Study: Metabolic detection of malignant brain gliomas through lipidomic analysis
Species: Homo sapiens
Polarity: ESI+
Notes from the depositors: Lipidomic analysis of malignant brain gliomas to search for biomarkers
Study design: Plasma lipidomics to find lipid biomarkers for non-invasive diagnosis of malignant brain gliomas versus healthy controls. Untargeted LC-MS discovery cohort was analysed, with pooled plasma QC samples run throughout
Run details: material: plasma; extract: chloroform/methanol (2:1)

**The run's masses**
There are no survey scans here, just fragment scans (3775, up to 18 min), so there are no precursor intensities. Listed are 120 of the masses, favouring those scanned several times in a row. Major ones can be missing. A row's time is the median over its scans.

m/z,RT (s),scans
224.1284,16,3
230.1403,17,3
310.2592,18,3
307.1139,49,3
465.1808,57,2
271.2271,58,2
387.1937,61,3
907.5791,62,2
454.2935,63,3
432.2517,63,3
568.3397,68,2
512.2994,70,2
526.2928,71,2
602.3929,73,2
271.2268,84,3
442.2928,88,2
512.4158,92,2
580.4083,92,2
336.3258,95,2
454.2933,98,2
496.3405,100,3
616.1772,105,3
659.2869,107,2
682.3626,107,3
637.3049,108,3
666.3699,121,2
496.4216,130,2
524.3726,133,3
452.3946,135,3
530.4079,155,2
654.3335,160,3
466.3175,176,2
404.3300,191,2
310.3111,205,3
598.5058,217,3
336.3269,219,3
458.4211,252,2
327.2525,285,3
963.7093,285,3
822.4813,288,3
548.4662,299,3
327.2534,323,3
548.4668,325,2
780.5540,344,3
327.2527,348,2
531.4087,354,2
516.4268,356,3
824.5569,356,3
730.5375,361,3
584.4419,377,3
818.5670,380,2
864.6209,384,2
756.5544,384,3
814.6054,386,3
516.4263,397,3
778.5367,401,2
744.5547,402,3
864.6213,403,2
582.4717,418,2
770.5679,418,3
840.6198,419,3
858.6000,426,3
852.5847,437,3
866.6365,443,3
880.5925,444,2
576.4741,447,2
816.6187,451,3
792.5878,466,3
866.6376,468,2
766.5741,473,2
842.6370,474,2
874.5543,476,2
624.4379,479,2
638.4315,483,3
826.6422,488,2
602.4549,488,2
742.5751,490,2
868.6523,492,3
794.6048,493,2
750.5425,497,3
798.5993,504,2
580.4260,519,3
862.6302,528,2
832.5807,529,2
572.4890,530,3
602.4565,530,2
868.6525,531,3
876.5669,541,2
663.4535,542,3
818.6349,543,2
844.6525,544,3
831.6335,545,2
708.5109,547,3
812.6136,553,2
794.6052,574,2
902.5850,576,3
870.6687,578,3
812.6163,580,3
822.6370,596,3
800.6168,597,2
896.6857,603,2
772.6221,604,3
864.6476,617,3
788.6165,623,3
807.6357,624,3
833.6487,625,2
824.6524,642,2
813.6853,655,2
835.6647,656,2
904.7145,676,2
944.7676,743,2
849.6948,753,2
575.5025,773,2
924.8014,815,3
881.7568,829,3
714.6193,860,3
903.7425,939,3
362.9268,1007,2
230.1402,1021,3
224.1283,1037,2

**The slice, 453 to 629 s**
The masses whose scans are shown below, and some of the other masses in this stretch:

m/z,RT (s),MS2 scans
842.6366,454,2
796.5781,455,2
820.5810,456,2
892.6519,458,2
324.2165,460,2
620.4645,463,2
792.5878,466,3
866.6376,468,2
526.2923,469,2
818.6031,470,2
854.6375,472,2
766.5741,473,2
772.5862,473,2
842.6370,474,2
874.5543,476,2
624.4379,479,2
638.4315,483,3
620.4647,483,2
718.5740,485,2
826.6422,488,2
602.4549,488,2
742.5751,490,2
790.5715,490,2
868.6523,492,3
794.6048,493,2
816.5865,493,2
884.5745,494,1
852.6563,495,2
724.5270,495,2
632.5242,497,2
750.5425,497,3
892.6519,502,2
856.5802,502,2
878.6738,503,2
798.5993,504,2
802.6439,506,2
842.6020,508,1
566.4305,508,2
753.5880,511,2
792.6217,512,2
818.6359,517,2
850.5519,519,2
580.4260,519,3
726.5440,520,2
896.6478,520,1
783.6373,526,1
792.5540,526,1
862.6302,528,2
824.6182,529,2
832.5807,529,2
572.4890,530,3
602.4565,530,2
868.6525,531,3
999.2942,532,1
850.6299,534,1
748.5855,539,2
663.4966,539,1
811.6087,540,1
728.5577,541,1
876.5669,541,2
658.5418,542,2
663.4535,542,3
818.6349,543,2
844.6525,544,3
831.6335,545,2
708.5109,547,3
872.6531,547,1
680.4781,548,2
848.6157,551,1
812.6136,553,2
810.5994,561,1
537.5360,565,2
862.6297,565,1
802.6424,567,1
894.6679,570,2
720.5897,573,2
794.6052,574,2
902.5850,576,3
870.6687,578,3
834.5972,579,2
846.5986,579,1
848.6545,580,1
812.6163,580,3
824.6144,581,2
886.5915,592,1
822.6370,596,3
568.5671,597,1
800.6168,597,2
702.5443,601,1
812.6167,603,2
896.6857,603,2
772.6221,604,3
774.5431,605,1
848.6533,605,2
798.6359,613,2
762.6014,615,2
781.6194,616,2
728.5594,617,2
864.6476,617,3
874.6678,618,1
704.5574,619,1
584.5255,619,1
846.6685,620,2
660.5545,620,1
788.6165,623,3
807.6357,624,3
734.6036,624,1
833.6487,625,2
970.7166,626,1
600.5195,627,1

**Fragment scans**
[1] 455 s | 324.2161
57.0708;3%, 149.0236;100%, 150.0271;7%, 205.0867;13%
[M+NH4]+ of C18H26O4; a weak lead is 2-O-(3-methylbutyl) 1-O-pentyl benzene-1,2-dicarboxylate, CCCCCOC(=O)c1ccccc1C(=O)OCCC(C)C or something close to it. Confidence 0.51. Class: Benzene and substituted derivatives.

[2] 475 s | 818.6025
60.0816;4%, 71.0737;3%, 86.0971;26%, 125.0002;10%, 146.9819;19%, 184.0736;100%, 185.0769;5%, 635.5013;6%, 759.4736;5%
Fragments: 184.0736 C5H15NO4P+, 86.0971 C5H12N+. Ion C48H85NO7P+, likely [M+H]+ of C48H84NO7P; structure open. Confidence 0.88. Class: Glycerophospholipids.

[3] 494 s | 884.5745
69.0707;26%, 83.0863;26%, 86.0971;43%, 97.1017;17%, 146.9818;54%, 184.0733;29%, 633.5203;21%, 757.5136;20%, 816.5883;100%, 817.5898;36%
Fragments with one fitting formula: 97.1017 C7H13+, 86.0971 C5H12N+, 83.0863 C6H11+, 69.0707 C5H9+. No formula scored well. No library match.

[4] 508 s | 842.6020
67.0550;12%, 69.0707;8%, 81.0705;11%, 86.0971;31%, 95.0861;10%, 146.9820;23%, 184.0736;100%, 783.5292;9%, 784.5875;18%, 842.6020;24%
Best ion formula, uncertain: C48H86NNaO7P+. This ion alone may not settle the call. Confidence 0.65.

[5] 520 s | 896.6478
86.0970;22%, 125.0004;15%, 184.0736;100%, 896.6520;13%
Tentatively the lipid PC 46:8 (C54H92NO8P, [M+H-H2O]+). Confidence 0.68.

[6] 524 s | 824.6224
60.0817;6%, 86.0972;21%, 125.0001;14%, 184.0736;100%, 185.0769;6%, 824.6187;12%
Ion C47H87NO8P+, likely [M+H]+ of C47H86NO8P; structure open. Confidence 0.99. Class: Glycerophospholipids.

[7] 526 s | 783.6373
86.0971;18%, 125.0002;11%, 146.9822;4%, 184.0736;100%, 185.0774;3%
Peaks explained: 184.0736 C5H15NO4P+, 86.0971 C5H12N+. Ion C45H88N2O6P+, likely [M+H]+ of C45H87N2O6P; structure open. Confidence 0.97. Class: Sphingolipids.

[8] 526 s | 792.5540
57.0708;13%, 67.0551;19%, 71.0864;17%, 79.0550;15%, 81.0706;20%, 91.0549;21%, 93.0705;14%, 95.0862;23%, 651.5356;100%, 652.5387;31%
Fragment formulas: 95.0862 C7H11+, 91.0549 C7H7+, 81.0706 C6H9+, 67.0551 C5H7+. [M+H]+ of PE 40:6, C45H78NO8P (rule-based lipid annotation).

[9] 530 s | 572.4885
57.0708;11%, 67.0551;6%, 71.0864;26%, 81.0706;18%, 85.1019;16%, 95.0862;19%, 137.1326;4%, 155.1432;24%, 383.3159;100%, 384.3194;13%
[M+NH4]+ of TG 30:0, C33H62O6 (rule-based lipid annotation). Sum composition; the individual chains are not resolved.

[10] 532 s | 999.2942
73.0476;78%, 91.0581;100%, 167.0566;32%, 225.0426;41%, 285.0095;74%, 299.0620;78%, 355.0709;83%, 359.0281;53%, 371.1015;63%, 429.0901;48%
Reads as siloxane background ion. Confidence 0.95.

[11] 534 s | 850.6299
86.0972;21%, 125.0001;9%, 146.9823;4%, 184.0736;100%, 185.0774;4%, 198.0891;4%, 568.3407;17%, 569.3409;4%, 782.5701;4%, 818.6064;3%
Ion C49H89NO8P+, likely [M+H]+ of C49H88NO8P; structure open. Confidence 0.91.

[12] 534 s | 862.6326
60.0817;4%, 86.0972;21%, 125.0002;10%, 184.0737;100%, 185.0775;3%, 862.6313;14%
phosphatidylcholine; PC 42:6; C50H88NO8P; [M+H]+.

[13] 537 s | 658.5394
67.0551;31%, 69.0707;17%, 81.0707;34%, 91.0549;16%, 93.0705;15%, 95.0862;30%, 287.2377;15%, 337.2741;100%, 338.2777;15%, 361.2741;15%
Lipid: DG 18:2_20:4 (C41H68O5, [M+NH4]+).

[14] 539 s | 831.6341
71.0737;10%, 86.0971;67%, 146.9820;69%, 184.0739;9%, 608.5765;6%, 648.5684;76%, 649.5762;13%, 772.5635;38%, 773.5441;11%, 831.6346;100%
Ion C47H89N2NaO6P+, likely [M+Na]+ of C47H89N2O6P; structure open. Confidence 0.98. Class: Sphingolipids.

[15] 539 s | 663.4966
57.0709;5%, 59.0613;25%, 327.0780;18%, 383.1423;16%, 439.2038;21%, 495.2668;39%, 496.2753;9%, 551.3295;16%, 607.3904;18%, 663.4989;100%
Comes out with scan 13, and the two masses fit one molecule, C41H68O5, as [M+NH4]+ there and [M+Na]+ here. So this ion is probably C41H68NaO5+.

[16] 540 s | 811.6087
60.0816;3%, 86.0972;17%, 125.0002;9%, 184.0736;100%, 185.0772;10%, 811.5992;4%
Best ion formula, uncertain: C46H85NO8P+. What was isolated is the M+1 isotope of that ion. Confidence 0.55.

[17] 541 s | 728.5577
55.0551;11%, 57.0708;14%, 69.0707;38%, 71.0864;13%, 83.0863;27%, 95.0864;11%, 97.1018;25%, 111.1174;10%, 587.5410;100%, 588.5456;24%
Ion formula C41H79NO7P+; adduct and structure open. Confidence 0.98. Class: Glycerophospholipids.

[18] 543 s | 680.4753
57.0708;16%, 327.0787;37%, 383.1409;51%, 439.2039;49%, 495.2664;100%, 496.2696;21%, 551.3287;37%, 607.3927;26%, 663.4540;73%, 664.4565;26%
Ion formula C42H67NO4P+; adduct and structure open. Confidence 0.94. Class: Organic phosphoric acids and derivatives.

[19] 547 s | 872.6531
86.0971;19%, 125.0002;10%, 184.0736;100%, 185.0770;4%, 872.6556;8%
Fragments: 184.0736 C5H15NO4P+, 125.0002 C2H6O4P+, 86.0971 C5H12N+. Level 3: PC O-44:8 | C52H90NO7P | [M+H]+. Sum composition; the individual chains are not resolved.

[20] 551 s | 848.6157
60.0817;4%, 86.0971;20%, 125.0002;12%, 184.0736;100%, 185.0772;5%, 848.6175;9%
Ion formula C49H87NO8P+; adduct and structure open. Confidence 0.99. Class: Glycerophospholipids.

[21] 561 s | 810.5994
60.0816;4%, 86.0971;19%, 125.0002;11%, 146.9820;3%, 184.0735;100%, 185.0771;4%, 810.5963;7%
Ion C46H85NO8P+, likely [M+H]+ of C46H84NO8P; structure open. Confidence 0.94. Class: Glycerophospholipids.

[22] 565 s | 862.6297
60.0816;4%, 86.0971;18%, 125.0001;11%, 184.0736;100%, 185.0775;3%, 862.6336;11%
Assigned product ions: 184.0736 C5H15NO4P+, 125.0001 C2H6O4P+, 86.0971 C5H12N+, 60.0816 C3H10N+. Lipid: PC 42:6 (C50H88NO8P, [M+H]+).

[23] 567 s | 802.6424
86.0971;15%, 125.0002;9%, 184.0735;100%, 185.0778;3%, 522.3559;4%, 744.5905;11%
Tentatively the lipid SM 39:3;O3 (C44H85N2O7P, [M+NH4]+). Confidence 0.61.

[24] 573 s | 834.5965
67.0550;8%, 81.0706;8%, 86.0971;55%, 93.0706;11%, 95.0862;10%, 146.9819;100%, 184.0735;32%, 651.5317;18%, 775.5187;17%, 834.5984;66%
Ion formula C46H86NNaO8P+; adduct and structure open. Confidence 0.90. Class: Glycerophospholipids.

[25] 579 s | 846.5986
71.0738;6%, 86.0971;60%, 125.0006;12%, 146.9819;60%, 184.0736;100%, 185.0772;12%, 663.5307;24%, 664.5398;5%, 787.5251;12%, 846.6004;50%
Ion formula C47H86NNaO8P+; adduct and structure open. Confidence 0.92. Class: Glycerophospholipids.

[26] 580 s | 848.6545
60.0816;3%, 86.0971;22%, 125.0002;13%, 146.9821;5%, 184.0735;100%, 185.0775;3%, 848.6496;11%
Fragments: 184.0735 C5H15NO4P+, 125.0002 C2H6O4P+, 86.0971 C5H12N+. Ion C50H91NO7P+, likely [M+H]+ of C50H90NO7P; structure open. Confidence 0.88.

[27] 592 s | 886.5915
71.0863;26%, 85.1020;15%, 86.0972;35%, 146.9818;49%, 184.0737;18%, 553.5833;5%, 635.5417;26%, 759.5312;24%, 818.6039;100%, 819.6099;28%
Fragments with one fitting formula: 86.0972 C5H12N+, 85.1020 C6H13+, 71.0863 C5H11+. No formula scored well. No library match.

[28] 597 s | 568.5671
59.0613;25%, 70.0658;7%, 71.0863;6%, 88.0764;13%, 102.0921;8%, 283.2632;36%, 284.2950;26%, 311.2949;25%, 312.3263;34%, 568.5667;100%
Assigned ions: 312.3263 C20H42NO+, 283.2632 C18H35O2+. Ion formula C36H74NO3+; adduct and structure open. Confidence 0.99.

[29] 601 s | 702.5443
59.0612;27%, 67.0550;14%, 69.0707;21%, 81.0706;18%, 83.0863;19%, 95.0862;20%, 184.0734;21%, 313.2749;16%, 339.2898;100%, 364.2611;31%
Fragment formulas: 364.2611 C18H39NO4P+, 339.2898 C21H39O3+, 184.0734 C5H15NO4P+, 95.0862 C7H11+, 83.0863 C6H11+, 69.0707 C5H9+. Ion formula C39H77NO7P+; adduct and structure open. Confidence 1.00. Class: Glycerophospholipids.

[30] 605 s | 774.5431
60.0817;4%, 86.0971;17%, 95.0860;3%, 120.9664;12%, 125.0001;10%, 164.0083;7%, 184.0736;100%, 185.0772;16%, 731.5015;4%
Ion formula C43H78NNaO7P+; adduct and structure open. Confidence 0.90. Class: Glycerophospholipids. This ion alone may not settle the call.

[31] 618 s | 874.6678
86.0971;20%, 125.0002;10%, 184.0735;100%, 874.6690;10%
Fragments: 184.0735 C5H15NO4P+, 125.0002 C2H6O4P+, 86.0971 C5H12N+. ether phosphatidylcholine; PC O-44:7; C52H92NO7P; [M+H]+. Sum composition; the individual chains are not resolved.

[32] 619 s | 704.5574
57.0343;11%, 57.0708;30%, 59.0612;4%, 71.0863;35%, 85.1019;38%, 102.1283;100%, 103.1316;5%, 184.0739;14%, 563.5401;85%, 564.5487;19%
Mass differences fit C2H8NO4P to 563.5401. Best ion formula, uncertain: C39H79NO7P+. Confidence 0.74. Class: Glycerophospholipids.

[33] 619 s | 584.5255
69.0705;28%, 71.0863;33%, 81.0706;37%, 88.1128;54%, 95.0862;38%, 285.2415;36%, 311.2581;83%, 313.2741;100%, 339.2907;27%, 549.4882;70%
Fragments: 549.4882 C35H65O4+, 313.2741 C19H37O3+, 311.2581 C19H35O3+. Ion formula C35H70NO5+; adduct and structure open. Confidence 1.00. Class: Glycerolipids.

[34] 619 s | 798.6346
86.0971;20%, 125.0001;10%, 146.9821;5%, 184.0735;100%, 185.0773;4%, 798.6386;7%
Assigned ions: 184.0735 C5H15NO4P+, 86.0971 C5H12N+. Lipid PC O-38:3 (C46H88NO7P, [M+H]+); chains and positions are not fixed. Confidence 0.98.

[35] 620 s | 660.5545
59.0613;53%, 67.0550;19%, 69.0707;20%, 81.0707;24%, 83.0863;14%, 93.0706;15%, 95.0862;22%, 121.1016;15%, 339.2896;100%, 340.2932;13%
diacylglycerol; DG 18:1_20:4; C41H70O5; [M+NH4]+.

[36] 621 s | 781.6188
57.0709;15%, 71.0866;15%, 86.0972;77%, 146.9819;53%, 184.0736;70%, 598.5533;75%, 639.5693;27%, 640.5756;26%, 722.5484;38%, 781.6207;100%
Mass differences fit C3H9N to 722.5484. Best ion formula, uncertain: C43H87N2NaO6P+. Confidence 0.75.

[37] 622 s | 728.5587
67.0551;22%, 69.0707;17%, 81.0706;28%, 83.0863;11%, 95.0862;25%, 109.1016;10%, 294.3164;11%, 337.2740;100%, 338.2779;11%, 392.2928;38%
Peaks explained: 392.2928 C20H43NO4P+, 337.2740 C21H37O3+, 81.0706 C6H9+. Ion C41H79NO7P+, likely [M+H]+ of C41H78NO7P; structure open. Confidence 1.00. Class: Glycerophospholipids.

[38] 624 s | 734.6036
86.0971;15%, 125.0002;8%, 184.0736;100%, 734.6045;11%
Level 3: PC O-33:0 | C41H84NO7P | [M+H]+. Sum composition; the individual chains are not resolved.

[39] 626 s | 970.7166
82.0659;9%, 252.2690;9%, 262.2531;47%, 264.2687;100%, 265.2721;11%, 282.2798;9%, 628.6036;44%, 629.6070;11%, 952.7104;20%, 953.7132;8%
Fragment formulas: 952.7104 C54H98NO12+, 628.6036 C42H78NO2+, 264.2687 C18H34N+, 262.2531 C18H32N+. Ion C54H100NO13+, likely [M+H]+ of C54H99NO13; structure open. Confidence 0.99. Class: Sphingolipids.

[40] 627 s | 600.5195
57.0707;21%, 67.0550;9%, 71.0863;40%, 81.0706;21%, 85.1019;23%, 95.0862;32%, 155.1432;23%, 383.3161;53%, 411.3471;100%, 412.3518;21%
Level 3: TG 32:0 | C35H66O6 | [M+NH4]+.

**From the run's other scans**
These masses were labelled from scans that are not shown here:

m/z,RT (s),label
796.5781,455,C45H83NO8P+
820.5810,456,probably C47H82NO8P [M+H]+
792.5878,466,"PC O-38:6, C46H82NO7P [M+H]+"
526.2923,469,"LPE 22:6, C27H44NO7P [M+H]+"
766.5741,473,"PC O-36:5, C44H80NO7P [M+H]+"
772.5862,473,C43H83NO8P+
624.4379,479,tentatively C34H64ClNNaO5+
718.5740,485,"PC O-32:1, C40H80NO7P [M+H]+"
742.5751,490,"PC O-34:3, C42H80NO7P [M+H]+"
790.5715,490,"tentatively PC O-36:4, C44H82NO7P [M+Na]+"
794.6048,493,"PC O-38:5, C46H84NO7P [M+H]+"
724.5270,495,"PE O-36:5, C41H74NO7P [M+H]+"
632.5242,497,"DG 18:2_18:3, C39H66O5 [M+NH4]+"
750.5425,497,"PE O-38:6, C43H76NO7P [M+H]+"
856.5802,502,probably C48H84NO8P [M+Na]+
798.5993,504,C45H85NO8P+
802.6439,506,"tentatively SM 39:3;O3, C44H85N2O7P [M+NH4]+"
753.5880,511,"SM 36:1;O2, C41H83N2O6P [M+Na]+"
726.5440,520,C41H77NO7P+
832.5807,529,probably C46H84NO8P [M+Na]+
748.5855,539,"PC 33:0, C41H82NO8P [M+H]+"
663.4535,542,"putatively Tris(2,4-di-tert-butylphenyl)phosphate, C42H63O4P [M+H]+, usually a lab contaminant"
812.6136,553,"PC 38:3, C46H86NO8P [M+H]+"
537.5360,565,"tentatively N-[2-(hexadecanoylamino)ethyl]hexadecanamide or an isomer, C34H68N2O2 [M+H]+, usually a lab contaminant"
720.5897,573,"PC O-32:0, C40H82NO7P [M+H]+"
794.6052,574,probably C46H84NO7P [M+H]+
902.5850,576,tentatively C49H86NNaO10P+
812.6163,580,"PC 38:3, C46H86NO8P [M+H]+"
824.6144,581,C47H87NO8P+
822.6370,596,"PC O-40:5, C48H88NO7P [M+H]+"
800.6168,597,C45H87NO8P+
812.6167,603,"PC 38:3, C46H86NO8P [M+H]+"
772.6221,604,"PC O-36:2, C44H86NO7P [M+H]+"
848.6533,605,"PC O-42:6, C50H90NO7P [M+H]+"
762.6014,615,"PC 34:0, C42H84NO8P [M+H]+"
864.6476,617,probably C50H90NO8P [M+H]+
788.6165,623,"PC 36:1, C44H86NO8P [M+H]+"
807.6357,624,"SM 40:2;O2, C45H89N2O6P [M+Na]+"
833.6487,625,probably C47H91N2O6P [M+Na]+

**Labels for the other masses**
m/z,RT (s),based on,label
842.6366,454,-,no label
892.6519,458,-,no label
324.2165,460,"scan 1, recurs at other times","tentatively 2-O-(3-methylbutyl) 1-O-pentyl benzene-1,2-dicarboxylate or an isomer, C18H26O4 [M+NH4]+, usually a lab contaminant (perhaps background, or a peak's tail)"
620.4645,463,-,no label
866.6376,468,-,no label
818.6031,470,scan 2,probably C48H84NO7P [M+H]+
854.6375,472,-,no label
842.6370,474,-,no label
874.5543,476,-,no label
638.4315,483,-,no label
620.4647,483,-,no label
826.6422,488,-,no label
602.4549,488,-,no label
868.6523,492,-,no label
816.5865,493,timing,probably [M+Na]+ of the molecule that gives 794.6048 (PC O-38:5)
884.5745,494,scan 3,no label
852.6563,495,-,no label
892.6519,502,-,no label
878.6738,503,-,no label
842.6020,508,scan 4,tentatively C48H86NNaO7P+
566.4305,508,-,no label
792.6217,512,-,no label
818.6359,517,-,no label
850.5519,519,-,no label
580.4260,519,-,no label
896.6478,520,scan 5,"tentatively PC 46:8, C54H92NO8P [M+H-H2O]+"
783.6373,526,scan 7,probably C45H87N2O6P [M+H]+
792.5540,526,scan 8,"PE 40:6, C45H78NO8P [M+H]+"
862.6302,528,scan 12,"PC 42:6, C50H88NO8P [M+H]+"
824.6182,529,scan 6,probably C47H86NO8P [M+H]+
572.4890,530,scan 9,"TG 30:0, C33H62O6 [M+NH4]+"
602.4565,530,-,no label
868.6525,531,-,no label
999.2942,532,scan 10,probably a siloxane background ion
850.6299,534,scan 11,probably C49H88NO8P [M+H]+
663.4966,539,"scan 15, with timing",probably [M+Na]+ of the molecule that gives 658.5418 (DG 18:2_20:4)
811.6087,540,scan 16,perhaps an isotope peak of C46H85NO8P+
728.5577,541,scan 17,C41H79NO7P+
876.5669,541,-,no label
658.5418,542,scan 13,"DG 18:2_20:4, C41H68O5 [M+NH4]+"
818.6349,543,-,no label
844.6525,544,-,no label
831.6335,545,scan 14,probably C47H89N2O6P [M+Na]+
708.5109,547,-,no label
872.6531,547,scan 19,"PC O-44:8, C52H90NO7P [M+H]+"
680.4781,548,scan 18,C42H67NO4P+
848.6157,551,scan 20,C49H87NO8P+
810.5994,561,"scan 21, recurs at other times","probably C46H84NO8P [M+H]+ (perhaps background, or a peak's tail)"
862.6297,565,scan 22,"PC 42:6, C50H88NO8P [M+H]+"
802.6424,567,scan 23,"tentatively SM 39:3;O3, C44H85N2O7P [M+NH4]+"
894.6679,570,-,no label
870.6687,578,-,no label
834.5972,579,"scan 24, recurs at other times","C46H86NNaO8P+ (perhaps background, or a peak's tail)"
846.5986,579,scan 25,C47H86NNaO8P+
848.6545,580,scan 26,probably C50H90NO7P [M+H]+
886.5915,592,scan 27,no label
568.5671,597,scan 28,C36H74NO3+
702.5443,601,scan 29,C39H77NO7P+
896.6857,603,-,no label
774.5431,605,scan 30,probably C43H78NNaO7P+
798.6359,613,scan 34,"PC O-38:3, C46H88NO7P [M+H]+"
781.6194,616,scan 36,tentatively C43H87N2NaO6P+
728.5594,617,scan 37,probably C41H78NO7P [M+H]+
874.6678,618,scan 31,"PC O-44:7, C52H92NO7P [M+H]+"
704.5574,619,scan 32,tentatively C39H79NO7P+
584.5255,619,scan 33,C35H70NO5+
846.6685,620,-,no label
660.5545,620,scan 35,"DG 18:1_20:4, C41H70O5 [M+NH4]+"
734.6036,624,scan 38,"PC O-33:0, C41H84NO7P [M+H]+"
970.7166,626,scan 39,probably C54H99NO13 [M+H]+
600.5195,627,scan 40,"TG 32:0, C35H66O6 [M+NH4]+"

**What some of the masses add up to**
- At 493 s, 2 masses probably come from one molecule, PC O-38:5 (C46H84NO7P): 794.6048 [M+H]+ and 816.5865 [M+Na]+.
- At 542 s, 2 masses probably come from one molecule, DG 18:2_20:4 (C41H68O5): 658.5418 [M+NH4]+ and 663.4966 [M+Na]+.